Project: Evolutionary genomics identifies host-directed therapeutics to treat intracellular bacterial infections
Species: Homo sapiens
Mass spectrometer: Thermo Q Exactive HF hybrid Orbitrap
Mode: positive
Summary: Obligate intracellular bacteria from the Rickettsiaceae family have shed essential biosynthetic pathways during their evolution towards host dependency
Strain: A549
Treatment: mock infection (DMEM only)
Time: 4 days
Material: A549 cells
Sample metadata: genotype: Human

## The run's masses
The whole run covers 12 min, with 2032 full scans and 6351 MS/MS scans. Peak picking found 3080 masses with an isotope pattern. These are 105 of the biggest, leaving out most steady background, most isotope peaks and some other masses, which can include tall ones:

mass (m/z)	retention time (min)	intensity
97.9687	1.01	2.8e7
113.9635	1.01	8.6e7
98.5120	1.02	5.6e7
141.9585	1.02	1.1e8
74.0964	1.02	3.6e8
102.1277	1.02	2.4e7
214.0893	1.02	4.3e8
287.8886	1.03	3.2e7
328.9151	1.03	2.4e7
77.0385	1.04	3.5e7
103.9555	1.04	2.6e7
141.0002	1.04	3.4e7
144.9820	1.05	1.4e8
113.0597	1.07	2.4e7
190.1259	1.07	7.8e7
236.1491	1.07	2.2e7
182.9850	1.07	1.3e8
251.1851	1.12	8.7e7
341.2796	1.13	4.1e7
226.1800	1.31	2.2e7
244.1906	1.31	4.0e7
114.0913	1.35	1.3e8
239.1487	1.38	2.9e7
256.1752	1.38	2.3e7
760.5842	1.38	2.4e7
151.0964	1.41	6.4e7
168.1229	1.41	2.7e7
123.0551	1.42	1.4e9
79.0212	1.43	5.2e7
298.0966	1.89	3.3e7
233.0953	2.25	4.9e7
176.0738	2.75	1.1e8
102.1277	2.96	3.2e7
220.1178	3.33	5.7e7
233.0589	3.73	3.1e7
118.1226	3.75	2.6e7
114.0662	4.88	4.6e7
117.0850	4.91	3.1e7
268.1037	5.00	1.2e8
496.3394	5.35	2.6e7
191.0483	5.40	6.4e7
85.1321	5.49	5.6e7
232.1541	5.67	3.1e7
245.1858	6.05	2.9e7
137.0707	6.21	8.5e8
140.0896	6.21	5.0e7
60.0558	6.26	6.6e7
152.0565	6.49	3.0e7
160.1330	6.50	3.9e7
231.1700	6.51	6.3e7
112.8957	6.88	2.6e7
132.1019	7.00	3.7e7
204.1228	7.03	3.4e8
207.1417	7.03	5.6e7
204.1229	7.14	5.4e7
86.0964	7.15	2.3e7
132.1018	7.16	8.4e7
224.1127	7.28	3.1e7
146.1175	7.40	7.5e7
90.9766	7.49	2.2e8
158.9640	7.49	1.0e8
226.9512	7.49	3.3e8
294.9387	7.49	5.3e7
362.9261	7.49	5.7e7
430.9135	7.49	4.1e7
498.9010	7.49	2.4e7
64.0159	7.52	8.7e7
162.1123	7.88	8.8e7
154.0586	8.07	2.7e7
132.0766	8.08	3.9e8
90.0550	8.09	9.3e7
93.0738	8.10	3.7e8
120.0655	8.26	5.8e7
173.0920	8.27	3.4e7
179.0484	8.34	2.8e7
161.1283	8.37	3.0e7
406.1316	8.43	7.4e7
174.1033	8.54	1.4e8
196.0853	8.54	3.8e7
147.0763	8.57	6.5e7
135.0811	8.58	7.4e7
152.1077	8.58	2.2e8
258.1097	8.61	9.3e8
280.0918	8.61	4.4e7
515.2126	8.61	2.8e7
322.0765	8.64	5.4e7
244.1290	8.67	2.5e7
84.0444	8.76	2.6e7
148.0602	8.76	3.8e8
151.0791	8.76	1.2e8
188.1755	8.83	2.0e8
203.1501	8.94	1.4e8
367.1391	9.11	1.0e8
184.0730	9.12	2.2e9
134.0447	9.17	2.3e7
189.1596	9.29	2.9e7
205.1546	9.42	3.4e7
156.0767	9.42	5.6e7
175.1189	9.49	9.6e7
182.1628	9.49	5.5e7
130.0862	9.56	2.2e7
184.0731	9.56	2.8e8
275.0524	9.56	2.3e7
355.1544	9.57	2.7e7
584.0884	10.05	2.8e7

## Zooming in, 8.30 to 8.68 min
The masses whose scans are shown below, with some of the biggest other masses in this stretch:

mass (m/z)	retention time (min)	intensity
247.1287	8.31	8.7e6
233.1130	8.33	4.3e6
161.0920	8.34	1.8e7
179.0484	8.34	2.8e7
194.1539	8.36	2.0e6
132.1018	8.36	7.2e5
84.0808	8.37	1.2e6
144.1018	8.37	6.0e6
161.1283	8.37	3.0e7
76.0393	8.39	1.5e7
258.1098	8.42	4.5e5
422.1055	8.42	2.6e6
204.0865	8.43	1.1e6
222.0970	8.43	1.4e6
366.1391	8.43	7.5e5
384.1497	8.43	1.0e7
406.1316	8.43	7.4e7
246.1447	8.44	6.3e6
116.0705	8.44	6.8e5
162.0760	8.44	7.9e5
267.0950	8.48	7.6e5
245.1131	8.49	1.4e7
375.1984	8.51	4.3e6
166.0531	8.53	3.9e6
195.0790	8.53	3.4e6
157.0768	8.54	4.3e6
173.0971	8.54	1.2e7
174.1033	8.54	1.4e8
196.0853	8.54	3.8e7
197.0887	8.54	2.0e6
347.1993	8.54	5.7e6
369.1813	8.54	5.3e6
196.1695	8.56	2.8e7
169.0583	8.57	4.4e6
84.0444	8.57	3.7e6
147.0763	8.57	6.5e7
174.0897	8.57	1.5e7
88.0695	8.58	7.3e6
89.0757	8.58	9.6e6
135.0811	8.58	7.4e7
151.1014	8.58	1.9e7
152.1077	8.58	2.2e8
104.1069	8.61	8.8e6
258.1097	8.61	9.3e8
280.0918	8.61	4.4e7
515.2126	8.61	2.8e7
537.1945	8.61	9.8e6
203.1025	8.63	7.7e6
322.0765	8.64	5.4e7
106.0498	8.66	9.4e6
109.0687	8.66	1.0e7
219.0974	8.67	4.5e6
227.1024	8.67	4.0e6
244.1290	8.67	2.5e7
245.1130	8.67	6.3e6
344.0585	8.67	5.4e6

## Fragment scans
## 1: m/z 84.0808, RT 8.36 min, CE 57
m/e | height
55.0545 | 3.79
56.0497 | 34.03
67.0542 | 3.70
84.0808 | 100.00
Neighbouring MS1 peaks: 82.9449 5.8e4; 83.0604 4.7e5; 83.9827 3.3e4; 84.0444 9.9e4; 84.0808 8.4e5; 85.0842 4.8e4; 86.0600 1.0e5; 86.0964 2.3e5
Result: The ion is C5H10N+. Possibly formed in the source.

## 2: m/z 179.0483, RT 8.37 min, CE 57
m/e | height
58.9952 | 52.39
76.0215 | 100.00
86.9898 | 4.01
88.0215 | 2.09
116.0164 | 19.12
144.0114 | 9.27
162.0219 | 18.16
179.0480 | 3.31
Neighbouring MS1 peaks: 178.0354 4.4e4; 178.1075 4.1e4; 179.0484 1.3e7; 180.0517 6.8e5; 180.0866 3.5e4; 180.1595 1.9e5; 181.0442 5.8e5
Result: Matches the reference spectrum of Cys-gly. Formula C5H10N2O3S, ion [M+H]+, structure NC(CS)C(O)=NCC(=O)O. (Organic acids and derivatives / Carboxylic acids and derivatives)

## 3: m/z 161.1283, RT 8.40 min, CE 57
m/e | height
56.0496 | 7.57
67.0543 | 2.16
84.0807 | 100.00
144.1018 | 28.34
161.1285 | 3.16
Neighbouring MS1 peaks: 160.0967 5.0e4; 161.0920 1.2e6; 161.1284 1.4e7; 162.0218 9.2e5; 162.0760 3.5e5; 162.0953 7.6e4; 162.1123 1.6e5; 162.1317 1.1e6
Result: Assigned product ions: 144.1018 C7H14NO2+, 84.0807 C5H10N+. The ion is C7H17N2O2+. Class: Carboxylic acids and derivatives.

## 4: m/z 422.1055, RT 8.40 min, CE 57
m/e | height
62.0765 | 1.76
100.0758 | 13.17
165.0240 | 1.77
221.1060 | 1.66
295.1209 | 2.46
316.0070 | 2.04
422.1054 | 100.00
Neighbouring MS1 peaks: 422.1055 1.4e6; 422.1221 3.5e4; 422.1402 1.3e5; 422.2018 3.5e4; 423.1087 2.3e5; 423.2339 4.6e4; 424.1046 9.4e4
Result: Gal.beta.1-4GlcNAc, CC(=O)NC1C(O)OC(CO)C(OC2OC(CO)C(O)C(O)C2O)C1O or a close isomer (C14H25NO11, [M+K]+). Class: Organooxygen compounds. This ion alone may not settle the call.

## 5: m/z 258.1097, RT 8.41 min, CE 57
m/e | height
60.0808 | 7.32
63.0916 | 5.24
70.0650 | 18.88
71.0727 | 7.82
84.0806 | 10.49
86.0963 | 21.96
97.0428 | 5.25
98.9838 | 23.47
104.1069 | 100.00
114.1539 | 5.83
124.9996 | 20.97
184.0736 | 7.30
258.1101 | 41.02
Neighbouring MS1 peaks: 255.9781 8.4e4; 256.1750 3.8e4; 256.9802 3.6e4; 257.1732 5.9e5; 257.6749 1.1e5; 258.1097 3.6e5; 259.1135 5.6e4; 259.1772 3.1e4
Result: Fragments: 124.9996 C2H6O4P+, 104.1069 C5H14NO+, 98.9838 H4O4P+, 86.0963 C5H12N+. Neutral formula C8H20NO6P ([M+H]+); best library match Glycero-3-phosphocholine, SMILES C[N+](C)(C)CCOP(=O)([O-])OCC(O)CO. Compound class: Glycerophospholipids.

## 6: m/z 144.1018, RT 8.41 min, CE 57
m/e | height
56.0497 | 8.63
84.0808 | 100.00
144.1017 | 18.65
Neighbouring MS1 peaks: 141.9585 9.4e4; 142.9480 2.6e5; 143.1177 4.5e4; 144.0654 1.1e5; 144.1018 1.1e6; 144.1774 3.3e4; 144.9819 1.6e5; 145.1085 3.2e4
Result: Comes out with scan 3, whose fragments include this mass, so it may be a piece formed before the scan. Going by this scan only: Peaks explained: 84.0808 C5H10N+, 56.0497 C3H6N+. The ion is C7H14NO2+.

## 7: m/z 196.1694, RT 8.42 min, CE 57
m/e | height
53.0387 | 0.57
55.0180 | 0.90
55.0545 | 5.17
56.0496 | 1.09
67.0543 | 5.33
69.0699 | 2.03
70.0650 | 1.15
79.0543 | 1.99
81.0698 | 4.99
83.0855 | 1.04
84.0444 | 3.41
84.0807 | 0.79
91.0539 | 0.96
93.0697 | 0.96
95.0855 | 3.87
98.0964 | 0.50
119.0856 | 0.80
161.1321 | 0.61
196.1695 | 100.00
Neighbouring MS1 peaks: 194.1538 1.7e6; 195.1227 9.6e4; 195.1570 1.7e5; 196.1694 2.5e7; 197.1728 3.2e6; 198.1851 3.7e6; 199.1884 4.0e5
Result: Assigned ions: 95.0855 C7H11+, 81.0698 C6H9+, 67.0543 C5H7+, 55.0545 C4H7+. Ion C12H22NO+, likely [M+H]+ of C12H21NO; structure open.
Chance of each structure for C12H21NO [M+H]+: 0.17 5-[(E)-oct-1-enyl]pyrrolidin-2-one, CCCCCCC=CC1CCC(=O)N1 | 0.83 none of these

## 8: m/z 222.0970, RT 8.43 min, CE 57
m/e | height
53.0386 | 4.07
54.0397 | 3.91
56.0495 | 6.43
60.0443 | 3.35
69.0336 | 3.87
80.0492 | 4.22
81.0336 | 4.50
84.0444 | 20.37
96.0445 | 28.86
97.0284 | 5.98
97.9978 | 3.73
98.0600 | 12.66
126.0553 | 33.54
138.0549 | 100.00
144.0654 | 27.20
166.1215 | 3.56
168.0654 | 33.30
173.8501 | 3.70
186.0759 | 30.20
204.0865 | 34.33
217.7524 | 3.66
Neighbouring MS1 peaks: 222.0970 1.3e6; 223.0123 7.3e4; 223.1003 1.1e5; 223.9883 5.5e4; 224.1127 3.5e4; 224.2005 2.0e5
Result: N-acetylglucosamine, C8H15NO6, [M+H]+, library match (level 2). SMILES CC(=O)NC1C(O)OC(CO)C(O)C1O Ambiguous: N-Acetyl-D-Mannosamine (CC(O)=NC(C=O)C(O)C(O)C(O)CO) fits too. (Organic oxygen compounds / Organooxygen compounds)

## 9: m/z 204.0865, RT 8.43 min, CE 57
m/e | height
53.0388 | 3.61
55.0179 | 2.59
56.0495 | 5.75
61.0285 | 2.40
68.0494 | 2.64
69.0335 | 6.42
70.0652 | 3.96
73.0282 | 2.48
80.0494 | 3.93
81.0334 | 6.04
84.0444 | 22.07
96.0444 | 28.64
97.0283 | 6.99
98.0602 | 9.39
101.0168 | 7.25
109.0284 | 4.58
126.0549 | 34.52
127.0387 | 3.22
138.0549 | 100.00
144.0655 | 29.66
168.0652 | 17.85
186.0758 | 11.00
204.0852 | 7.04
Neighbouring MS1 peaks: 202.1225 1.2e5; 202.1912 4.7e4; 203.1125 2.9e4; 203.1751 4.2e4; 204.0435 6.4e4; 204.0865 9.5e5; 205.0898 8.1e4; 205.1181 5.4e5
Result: Peaks explained: 144.0655 C6H10NO3+, 138.0549 C7H8NO2+, 126.0549 C6H8NO2+, 96.0444 C5H6NO+. The ion is C8H14NO5+. Class: Organooxygen compounds.

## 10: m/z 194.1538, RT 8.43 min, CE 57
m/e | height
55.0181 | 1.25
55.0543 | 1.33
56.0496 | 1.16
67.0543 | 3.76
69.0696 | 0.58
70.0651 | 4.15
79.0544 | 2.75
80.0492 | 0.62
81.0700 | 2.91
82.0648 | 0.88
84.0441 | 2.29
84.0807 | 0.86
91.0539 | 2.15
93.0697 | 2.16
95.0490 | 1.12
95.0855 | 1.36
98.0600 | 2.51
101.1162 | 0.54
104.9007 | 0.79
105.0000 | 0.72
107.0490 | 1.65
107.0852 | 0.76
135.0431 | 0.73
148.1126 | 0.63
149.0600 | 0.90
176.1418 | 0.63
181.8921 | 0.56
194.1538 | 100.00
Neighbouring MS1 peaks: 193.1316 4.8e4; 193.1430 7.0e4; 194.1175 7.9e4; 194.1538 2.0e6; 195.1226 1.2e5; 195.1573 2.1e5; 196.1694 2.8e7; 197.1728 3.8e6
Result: Ion C12H20NO+, likely [M+H]+ of C12H19NO; structure open.
Chance of each structure for C12H19NO [M+H]+: 0.15 1-azatricyclo[7.3.1.05,13]tridecan-2-one, O=C1CCC2CCCC3CCCN1C32 | 0.06 4-methyl-9-azatricyclo[7.3.0.03,5]dodecan-8-one, CC1C2CCC(=O)N3CCCC3CC12 | 0.05 C=CCC1CCCC(=O)N2CCCC12 | 0.74 none of these

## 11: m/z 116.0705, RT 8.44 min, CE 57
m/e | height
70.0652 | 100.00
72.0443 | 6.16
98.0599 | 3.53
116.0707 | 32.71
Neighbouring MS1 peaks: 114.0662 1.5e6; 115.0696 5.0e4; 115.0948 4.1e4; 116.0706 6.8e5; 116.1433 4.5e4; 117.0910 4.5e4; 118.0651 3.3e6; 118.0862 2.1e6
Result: Fragment formulas: 72.0443 C3H6NO+, 70.0652 C4H8N+. The ion is C5H10NO2+. Class: Carboxylic acids and derivatives. Possibly formed in the source.

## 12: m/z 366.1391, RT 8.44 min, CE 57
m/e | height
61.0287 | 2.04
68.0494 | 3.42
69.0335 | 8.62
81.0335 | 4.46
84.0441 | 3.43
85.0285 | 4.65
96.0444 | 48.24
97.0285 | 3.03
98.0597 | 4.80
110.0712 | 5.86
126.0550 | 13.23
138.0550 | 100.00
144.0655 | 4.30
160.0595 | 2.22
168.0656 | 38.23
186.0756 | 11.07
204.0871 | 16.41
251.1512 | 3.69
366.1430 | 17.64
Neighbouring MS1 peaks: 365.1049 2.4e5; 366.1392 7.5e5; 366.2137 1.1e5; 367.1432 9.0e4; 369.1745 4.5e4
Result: Neutral losses: C6H10O5 to 204.0871, C6H12O6 to 186.0756. Assigned ions: 204.0871 C8H14NO5+, 186.0756 C8H12NO4+, 168.0656 C8H10NO3+, 138.0550 C7H8NO2+, 126.0550 C6H8NO2+, 96.0444 C5H6NO+. [M+H-H2O]+ of C14H25NO11; a weak lead is Gal.beta.1-4GlcNAc, CC(=O)NC1C(O)OC(CO)C(OC2OC(CO)C(O)C(O)C2O)C1O or something close to it. Class: Organooxygen compounds.

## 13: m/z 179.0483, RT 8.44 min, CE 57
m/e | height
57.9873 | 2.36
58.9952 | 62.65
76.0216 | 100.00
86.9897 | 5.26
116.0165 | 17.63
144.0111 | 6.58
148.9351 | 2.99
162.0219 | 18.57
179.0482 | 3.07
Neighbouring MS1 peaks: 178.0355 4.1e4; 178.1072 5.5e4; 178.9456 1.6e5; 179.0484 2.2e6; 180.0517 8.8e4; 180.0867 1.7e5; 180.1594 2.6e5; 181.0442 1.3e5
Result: Fragment formulas: 116.0165 C4H6NOS+, 86.9897 C3H3OS+, 76.0216 C2H6NS+, 58.9952 C2H3S+. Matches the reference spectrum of Cys-gly. Formula C5H10N2O3S, ion [M+H]+, structure C(=O)(O)CN=C(O)C(N)CS. Isomers are not excluded. (Carboxylic acids and derivatives)

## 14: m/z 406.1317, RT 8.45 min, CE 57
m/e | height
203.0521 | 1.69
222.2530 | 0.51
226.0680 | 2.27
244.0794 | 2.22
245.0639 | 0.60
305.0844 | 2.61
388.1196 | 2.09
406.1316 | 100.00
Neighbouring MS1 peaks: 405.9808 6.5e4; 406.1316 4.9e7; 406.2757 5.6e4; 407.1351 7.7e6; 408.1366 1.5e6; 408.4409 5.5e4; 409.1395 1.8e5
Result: Comes out with scan 4, and the two masses fit one molecule, C14H25NO11, as [M+K]+ there and [M+Na]+ here. Assigned ions: 305.0844 C10H18NaO9+, 245.0639 C8H14NaO7+, 244.0794 C8H15NNaO6+, 226.0680 C8H13NNaO5+, 203.0521 C6H12NaO6+. Level 2: Gal.beta.1-4GlcNAc | C14H25NO11 | [M+Na]+ | CC(=O)NC1C(O)OC(CO)C(OC2OC(CO)C(O)C(O)C2O)C1O Stereochemistry is not determined. (Organooxygen compounds)

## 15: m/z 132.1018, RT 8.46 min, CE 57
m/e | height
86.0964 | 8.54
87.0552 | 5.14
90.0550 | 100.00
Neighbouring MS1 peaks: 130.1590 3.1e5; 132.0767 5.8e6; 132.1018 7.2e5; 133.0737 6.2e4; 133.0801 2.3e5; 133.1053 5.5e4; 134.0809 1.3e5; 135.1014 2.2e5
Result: Assigned product ions: 90.0550 C3H8NO2+, 86.0964 C5H12N+. Ion C6H14NO2+, likely [M+H]+ of C6H13NO2; structure open. Class: Carboxylic acids and derivatives.
Chance of each structure for C6H13NO2 [M+H]+: 0.05 2-(propan-2-ylamino)propanoic acid, CC(C)NC(C)C(=O)O | 0.05 Leucine, CC(C)CC(N)C(=O)O | 0.90 none of these

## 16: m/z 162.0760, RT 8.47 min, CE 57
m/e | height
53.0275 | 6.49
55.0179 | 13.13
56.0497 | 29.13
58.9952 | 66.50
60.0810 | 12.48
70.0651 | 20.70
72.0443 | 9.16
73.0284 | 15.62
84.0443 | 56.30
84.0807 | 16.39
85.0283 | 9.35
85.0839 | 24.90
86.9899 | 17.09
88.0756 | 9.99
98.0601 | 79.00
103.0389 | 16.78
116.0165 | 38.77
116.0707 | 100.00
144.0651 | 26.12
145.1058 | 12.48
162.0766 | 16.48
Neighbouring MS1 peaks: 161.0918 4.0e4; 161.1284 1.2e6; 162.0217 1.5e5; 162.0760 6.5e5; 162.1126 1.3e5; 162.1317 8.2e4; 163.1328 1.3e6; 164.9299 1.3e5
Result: Assigned product ions: 116.0707 C5H10NO2+, 98.0601 C5H8NO+. Ion C6H12NO4+, likely [M+H]+ of C6H11NO4; structure open. Class: Carboxylic acids and derivatives.

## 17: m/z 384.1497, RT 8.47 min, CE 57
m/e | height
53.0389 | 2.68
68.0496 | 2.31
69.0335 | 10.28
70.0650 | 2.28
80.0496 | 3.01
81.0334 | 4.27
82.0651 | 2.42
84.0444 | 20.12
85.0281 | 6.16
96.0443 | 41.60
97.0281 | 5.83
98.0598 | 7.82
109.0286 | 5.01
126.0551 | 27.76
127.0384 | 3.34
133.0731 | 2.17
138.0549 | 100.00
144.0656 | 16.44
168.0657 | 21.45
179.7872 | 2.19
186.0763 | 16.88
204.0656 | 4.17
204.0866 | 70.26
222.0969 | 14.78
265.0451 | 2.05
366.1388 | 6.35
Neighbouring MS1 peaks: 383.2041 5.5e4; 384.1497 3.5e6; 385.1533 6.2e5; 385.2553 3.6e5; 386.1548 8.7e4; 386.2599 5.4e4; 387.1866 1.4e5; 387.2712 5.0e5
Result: Elutes with scan 4, and the two masses fit one molecule, C14H25NO11, as [M+K]+ there and [M+H]+ here. Neutral losses: C6H12O6 (a hexose) to 204.0866. Diagnostic: 204.0866 HexNAc oxonium. Putatively Gal.beta.1-4GlcNAc (C14H25NO11, [M+H]+): OC1OC(CO)C(OC2OC(CO)C(O)C(O)C2O)C(O)C1NC(C)=O No standard was run, so an isomer is possible. Compound class: Organic oxygen compounds > Organooxygen compounds.

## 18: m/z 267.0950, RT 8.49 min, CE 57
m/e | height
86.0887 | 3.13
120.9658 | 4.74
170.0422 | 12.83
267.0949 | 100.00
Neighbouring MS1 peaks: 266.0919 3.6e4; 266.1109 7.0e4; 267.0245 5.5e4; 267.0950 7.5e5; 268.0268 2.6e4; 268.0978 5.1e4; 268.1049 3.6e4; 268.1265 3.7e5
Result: Ion C10H16N2NaO5+, likely [M+Na]+ of C10H16N2O5; structure open. Class: Carboxylic acids and derivatives. A better scan would help confirm this.
Chance of each structure for C10H16N2O5 [M+Na]+: 0.08 Glu-Pro, NC(CCC(=O)O)C(=O)N1CCCC1C(=O)O | 0.06 Prolylglutamic acid, O=C(O)CCC(NC(=O)C1CCCN1)C(=O)O | 0.04 gamma-Glutamylproline, NC(CCC(=O)N1CCCC1C(=O)O)C(=O)O | 0.82 none of these

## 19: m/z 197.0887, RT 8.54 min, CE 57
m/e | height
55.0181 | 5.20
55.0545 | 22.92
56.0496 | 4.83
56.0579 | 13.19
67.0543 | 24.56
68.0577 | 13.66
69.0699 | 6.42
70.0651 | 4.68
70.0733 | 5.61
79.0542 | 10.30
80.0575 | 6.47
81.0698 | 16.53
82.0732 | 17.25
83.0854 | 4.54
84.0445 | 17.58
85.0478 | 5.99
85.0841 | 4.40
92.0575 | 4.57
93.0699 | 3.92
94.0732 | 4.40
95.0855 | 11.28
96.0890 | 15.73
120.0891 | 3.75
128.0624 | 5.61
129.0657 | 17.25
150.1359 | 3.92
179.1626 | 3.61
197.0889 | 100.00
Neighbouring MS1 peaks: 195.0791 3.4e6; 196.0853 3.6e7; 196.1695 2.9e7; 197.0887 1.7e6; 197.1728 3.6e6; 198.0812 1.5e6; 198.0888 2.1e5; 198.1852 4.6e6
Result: Low-mass fragments fit 129.0657 C5H9N2O2+, 84.0445 C4H6NO+, 69.0699 C5H9+, 67.0543 C5H7+, 55.0545 C4H7+. The spectrum may be mixed.

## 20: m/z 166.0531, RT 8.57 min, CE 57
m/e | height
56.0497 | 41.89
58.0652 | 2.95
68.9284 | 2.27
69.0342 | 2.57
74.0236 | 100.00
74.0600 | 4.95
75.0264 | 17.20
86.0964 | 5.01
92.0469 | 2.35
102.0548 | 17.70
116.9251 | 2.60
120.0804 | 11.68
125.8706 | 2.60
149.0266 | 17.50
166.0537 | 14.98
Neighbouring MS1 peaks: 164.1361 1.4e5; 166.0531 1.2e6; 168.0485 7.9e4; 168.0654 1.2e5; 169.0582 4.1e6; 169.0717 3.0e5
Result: Neutral losses: H3N (ammonia) to 149.0266. Neutral formula C5H11NO3S ([M+H]+); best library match Methionine sulfoxide, SMILES C(N)(CCS(C)=O)C(=O)O. Class: Organic acids and derivatives > Carboxylic acids and derivatives.

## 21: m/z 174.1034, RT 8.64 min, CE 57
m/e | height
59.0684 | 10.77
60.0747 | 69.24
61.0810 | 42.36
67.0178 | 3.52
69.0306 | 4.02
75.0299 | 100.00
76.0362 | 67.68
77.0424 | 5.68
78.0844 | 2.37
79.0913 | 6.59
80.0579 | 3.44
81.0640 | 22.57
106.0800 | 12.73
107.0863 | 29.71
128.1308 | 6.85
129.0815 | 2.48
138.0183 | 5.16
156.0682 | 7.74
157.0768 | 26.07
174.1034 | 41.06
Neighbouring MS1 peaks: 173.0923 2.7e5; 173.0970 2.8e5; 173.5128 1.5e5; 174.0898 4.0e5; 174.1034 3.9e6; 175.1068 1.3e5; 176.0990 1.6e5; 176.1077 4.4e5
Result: Neutral losses: NH3 to 157.0768.

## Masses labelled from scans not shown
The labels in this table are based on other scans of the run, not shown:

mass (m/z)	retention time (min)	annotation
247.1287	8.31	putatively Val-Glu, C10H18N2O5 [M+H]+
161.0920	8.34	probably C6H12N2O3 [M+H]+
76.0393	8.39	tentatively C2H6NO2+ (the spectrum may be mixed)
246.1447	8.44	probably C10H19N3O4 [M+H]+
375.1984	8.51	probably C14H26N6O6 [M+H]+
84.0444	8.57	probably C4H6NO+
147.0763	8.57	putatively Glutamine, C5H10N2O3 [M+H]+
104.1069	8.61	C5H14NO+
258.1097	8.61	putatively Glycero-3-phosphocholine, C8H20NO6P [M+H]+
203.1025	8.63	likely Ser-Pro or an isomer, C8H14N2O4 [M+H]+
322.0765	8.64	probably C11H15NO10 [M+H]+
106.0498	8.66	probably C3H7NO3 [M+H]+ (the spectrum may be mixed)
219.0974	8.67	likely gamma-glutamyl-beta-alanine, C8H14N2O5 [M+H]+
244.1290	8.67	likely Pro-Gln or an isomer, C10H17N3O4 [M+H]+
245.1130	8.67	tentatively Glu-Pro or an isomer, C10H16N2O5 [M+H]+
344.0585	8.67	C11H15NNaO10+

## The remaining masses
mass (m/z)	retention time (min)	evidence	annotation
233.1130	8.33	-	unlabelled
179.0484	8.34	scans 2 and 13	putatively Cys-gly, C5H10N2O3S [M+H]+
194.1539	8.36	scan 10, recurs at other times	probably C12H19NO [M+H]+ (perhaps background, or a peak's tail)
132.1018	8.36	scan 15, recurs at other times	probably C6H13NO2 [M+H]+ (perhaps background, or a peak's tail)
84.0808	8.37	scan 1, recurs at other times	C5H10N+ (perhaps background, or a peak's tail)
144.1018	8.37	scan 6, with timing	C7H14NO2+, probably an in-source fragment of the molecule that gives 161.1283 (C7H17N2O2+)
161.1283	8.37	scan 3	C7H17N2O2+
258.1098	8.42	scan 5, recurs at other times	putatively Glycero-3-phosphocholine, C8H20NO6P [M+H]+ (perhaps background, or a peak's tail)
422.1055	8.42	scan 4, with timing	probably [M+K]+ of the molecule that gives 406.1316 (putatively Gal.beta.1-4GlcNAc or an isomer)
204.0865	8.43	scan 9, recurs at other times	C8H14NO5+ (perhaps background, or a peak's tail)
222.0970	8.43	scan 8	putatively N-acetylglucosamine or an isomer, C8H15NO6 [M+H]+
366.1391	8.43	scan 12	tentatively Gal.beta.1-4GlcNAc or an isomer, C14H25NO11 [M+H-H2O]+
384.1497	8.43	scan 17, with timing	probably [M+H]+ of the molecule that gives 406.1316 (putatively Gal.beta.1-4GlcNAc or an isomer)
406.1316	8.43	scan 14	putatively Gal.beta.1-4GlcNAc or an isomer, C14H25NO11 [M+Na]+
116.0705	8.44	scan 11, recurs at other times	C5H10NO2+ (perhaps background, or a peak's tail)
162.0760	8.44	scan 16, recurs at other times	probably C6H11NO4 [M+H]+ (perhaps background, or a peak's tail)
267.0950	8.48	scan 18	probably C10H16N2O5 [M+Na]+
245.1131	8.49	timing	probably [M+H]+ of the molecule that gives 267.0950 (C10H16N2O5)
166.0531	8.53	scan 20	putatively Methionine sulfoxide, C5H11NO3S [M+H]+
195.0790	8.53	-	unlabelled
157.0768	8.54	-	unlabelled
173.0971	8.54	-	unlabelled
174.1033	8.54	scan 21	unlabelled
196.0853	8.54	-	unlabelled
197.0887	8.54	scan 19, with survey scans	probably an isotope peak of 196.0853
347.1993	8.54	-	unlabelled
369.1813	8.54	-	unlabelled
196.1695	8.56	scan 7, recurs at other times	probably C12H21NO [M+H]+ (perhaps background, or a peak's tail)
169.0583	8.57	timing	probably [M+Na]+ of the molecule that gives 147.0763 (putatively Glutamine)
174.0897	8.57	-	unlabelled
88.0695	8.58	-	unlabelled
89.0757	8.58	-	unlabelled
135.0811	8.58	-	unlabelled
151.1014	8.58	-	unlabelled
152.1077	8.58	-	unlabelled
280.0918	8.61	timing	probably [M+Na]+ of the molecule that gives 258.1097 (putatively Glycero-3-phosphocholine)
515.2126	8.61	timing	probably [2M+H]+ of the molecule that gives 258.1097 (putatively Glycero-3-phosphocholine)
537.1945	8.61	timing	probably [2M+Na]+ of the molecule that gives 258.1097 (putatively Glycero-3-phosphocholine)
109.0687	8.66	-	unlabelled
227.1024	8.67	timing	probably [M+H-NH3]+ of the molecule that gives 244.1290 (likely Pro-Gln or an isomer)

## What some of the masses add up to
- At 8.43 min, 3 masses probably come from one molecule, putatively Gal.beta.1-4GlcNAc or an isomer (C14H25NO11): 406.1316 [M+Na]+, 384.1497 [M+H]+ and 422.1055 [M+K]+.
- At 8.48 min, 2 masses probably come from one molecule, C10H16N2O5: 267.0950 [M+Na]+ and 245.1131 [M+H]+.
- At 8.57 min, 2 masses probably come from one molecule, putatively Glutamine (C5H10N2O3): 147.0763 [M+H]+ and 169.0583 [M+Na]+.
- At 8.61 min, 4 masses probably come from one molecule, putatively Glycero-3-phosphocholine (C8H20NO6P): 258.1097 [M+H]+, 280.0918 [M+Na]+, 515.2126 [2M+H]+ and 537.1945 [2M+Na]+.
- At 8.67 min, 2 masses probably come from one molecule, likely Pro-Gln or an isomer (C10H17N3O4): 244.1290 [M+H]+ and 227.1024 [M+H-NH3]+.